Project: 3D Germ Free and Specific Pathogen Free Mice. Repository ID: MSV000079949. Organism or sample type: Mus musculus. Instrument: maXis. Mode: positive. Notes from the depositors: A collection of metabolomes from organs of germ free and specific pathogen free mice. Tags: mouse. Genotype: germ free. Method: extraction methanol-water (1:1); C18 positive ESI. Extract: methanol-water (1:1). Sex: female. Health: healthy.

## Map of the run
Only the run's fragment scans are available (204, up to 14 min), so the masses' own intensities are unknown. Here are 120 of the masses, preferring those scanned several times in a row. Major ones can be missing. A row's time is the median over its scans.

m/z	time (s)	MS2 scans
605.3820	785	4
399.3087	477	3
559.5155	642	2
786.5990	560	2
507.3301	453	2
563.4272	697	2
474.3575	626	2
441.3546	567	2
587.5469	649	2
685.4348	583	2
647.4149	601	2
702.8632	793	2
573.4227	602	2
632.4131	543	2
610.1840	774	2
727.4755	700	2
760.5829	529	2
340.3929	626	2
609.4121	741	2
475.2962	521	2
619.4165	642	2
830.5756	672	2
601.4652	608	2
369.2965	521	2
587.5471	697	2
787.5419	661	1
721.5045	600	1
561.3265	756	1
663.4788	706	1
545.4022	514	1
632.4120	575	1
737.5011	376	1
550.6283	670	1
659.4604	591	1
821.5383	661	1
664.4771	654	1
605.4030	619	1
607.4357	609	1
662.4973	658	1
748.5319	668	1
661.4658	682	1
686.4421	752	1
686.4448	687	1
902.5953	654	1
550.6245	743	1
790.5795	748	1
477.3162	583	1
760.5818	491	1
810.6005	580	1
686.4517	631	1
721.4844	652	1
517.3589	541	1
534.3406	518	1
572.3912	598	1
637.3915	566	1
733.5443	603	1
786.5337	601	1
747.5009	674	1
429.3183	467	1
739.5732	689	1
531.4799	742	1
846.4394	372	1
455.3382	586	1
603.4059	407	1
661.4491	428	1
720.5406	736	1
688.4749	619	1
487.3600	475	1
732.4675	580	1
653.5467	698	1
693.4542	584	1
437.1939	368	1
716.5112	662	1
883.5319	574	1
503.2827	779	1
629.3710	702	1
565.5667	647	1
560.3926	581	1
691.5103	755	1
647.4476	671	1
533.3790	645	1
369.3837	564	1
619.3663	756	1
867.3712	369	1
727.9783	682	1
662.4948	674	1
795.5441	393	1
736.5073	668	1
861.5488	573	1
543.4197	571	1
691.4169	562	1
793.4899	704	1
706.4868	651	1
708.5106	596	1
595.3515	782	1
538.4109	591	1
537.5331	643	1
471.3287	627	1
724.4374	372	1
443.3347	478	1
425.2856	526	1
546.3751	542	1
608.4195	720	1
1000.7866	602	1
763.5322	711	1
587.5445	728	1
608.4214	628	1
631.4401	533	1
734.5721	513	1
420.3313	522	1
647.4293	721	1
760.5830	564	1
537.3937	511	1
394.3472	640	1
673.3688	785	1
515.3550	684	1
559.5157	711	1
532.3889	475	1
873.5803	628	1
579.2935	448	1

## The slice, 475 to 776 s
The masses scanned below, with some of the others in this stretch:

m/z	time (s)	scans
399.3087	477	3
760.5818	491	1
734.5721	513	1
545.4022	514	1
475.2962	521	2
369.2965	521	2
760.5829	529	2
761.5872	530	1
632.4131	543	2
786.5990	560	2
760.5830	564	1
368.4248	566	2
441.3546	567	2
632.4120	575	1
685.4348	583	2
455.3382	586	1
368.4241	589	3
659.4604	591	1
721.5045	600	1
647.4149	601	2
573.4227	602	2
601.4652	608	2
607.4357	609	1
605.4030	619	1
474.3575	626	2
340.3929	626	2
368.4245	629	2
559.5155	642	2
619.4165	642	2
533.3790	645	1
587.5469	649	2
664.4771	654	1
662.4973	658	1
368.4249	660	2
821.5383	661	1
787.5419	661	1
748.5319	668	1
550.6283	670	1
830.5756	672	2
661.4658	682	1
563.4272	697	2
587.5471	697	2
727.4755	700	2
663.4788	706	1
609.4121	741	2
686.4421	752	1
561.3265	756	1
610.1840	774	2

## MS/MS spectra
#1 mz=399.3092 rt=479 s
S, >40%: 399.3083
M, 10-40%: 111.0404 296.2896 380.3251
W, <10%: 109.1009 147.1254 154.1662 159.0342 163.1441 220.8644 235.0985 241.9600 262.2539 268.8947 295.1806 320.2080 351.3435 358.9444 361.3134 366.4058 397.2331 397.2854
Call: Fragments with one fitting formula: 163.1441 C7H19N2O2+, 109.1009 C8H13+. Formula: undetermined. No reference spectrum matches.

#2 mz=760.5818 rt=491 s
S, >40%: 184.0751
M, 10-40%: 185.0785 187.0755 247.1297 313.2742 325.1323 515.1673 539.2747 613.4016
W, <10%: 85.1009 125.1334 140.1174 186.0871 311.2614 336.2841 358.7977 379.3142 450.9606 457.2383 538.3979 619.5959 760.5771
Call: Assigned product ions: 313.2742 C19H37O3+, 187.0755 C12H11O2+, 184.0751 C12H10NO+, 125.1334 C9H17+. Probably PC 34:1, C42H82NO8P, as [M+H]+. Confidence 0.75.

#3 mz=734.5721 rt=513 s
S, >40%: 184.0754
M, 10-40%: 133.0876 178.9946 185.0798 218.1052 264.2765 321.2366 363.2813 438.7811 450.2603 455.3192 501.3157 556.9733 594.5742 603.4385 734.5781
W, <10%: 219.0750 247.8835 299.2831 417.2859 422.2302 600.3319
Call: Fragment formulas: 603.4385 C33H64O7P+, 450.2603 C21H41NO7P+, 422.2302 C19H37NO7P+, 184.0754 C12H10NO+. Best ion formula, uncertain: C40H81NO8P+. Confidence 0.69.

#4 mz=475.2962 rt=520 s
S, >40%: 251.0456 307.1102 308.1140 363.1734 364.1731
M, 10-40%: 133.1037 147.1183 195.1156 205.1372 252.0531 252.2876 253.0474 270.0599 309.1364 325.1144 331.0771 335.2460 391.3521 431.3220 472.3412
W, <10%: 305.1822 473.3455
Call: Best ion formula, uncertain: C28H44O4P+.

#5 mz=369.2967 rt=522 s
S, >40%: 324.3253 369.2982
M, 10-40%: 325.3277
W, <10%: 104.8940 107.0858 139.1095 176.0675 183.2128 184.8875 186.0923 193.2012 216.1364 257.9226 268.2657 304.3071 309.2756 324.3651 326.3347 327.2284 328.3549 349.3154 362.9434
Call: Neutral losses: C2H4O2 to 309.2756. Fragments with one fitting formula: 107.0858 C8H11+. Formula: undetermined. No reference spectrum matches.

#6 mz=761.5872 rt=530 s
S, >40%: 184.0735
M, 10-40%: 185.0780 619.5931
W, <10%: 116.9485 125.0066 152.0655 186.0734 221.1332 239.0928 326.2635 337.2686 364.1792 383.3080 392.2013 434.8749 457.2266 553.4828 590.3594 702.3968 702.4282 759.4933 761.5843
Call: A weak lead: PC 34:1, C42H82NO8P, [M+H]+. The selected precursor is its M+1 isotope peak. Confidence 0.68.

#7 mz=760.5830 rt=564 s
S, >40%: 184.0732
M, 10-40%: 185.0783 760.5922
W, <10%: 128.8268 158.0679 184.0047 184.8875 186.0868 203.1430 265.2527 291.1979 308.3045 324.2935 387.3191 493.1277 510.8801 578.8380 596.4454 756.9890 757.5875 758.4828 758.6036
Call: Probably PC 34:1, C42H82NO8P, as [M+H]+. Confidence 0.75.

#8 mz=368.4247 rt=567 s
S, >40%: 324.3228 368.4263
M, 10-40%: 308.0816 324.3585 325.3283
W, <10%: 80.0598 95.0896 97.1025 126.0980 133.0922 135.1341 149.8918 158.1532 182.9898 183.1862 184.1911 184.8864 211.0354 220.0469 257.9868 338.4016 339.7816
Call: Best ion formula, uncertain: C25H54N+.

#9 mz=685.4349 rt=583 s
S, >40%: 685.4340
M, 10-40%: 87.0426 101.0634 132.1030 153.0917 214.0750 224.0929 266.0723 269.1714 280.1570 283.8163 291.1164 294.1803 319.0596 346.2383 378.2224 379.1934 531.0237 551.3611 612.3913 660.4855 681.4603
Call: Best ion formula, uncertain: C42H63NaO4P+. This ion alone may not settle the call.

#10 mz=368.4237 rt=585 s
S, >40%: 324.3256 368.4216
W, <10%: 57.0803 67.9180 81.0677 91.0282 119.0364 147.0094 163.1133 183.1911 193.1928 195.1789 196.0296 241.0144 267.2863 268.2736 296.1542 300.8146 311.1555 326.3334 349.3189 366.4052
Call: Fragments with one fitting formula: 91.0282 C5H3N2+. Formula: undetermined. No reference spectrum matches.

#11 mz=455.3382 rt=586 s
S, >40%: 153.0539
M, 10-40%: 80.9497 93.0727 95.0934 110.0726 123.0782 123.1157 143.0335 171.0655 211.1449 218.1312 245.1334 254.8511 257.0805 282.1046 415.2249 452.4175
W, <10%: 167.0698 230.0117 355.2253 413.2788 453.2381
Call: Formula: undetermined. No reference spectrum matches.

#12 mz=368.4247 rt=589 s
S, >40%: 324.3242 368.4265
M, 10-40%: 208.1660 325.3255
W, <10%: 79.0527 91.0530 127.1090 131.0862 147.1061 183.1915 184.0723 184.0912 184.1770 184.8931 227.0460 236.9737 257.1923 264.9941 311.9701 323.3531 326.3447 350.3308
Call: Best ion formula, uncertain: C25H54N+. A better scan would help confirm this.

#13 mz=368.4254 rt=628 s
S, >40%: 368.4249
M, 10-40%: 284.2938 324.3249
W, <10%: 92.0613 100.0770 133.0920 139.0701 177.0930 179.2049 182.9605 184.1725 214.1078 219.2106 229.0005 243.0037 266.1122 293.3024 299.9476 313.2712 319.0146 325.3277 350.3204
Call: Best ion formula, uncertain: C25H54N+. A better scan would help confirm this.

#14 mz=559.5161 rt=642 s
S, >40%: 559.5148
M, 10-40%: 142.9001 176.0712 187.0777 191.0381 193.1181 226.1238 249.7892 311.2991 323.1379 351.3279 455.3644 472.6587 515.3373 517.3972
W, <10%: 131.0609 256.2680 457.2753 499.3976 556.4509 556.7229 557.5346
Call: Best ion formula, uncertain: C34H68N2NaO2+. This ion alone may not settle the call.

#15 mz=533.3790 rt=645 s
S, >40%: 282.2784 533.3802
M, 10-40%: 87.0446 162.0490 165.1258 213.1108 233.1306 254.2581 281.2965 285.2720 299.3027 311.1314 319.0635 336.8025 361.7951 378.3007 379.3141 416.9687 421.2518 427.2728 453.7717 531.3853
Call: Fragments with one fitting formula: 87.0446 C4H7O2+. Formula: undetermined. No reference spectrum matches.

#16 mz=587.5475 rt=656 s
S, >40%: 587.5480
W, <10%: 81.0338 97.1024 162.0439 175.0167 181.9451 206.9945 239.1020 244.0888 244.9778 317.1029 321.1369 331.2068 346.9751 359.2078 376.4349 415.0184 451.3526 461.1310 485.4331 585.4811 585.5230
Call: Best ion formula, uncertain: C36H72N2NaO2+. This ion alone may not settle the call.

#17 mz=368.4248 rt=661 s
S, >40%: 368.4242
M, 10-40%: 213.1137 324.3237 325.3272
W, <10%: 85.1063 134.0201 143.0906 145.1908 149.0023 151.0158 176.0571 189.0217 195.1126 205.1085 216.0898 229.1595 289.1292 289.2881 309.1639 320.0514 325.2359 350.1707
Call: Best ion formula, uncertain: C25H54N+. A better scan would help confirm this.

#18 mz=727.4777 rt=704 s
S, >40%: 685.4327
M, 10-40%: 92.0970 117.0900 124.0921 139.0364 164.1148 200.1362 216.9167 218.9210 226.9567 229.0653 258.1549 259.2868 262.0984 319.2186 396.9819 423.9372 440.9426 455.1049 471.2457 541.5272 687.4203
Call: Neutral losses: C3H6 to 685.4327. Formula: undetermined. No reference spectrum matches.

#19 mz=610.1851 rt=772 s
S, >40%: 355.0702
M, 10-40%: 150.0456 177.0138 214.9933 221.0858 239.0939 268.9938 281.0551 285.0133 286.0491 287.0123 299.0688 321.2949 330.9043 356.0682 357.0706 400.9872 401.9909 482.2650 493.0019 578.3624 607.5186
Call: Likely siloxane background ion. A better scan would help confirm this. Confidence 0.93.

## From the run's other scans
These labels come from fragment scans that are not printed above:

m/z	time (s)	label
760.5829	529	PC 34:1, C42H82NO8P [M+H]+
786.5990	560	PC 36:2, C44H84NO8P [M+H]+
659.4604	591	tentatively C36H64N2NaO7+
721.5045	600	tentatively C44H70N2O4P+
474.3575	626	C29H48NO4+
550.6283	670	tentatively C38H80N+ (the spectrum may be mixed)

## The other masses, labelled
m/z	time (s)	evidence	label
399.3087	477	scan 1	unknown
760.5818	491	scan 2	likely PC 34:1, C42H82NO8P [M+H]+
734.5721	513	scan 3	tentatively C40H81NO8P+
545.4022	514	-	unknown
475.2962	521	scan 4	tentatively C28H44O4P+
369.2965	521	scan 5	unknown
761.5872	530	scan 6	perhaps an isotope peak of C42H83NO8P+
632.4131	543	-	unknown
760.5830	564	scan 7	likely PC 34:1, C42H82NO8P [M+H]+
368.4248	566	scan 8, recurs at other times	tentatively C25H54N+ (perhaps background, or a peak's tail)
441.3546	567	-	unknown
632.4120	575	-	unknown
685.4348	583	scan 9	tentatively C42H63NaO4P+
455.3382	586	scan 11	unknown
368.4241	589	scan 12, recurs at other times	tentatively C25H54N+ (perhaps background, or a peak's tail)
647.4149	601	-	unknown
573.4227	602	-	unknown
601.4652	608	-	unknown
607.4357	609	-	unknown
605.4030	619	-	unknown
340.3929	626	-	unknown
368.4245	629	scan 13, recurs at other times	tentatively C25H54N+ (perhaps background, or a peak's tail)
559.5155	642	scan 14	tentatively C34H68N2NaO2+
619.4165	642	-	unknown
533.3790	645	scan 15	unknown
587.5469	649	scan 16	tentatively C36H72N2NaO2+
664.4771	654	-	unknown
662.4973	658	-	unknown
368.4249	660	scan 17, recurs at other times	tentatively C25H54N+ (perhaps background, or a peak's tail)
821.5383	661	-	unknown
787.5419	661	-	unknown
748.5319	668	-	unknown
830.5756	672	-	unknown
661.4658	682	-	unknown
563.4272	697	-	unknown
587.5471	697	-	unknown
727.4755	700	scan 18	unknown
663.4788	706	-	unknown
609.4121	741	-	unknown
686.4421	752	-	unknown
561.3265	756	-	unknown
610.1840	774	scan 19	probably a siloxane background ion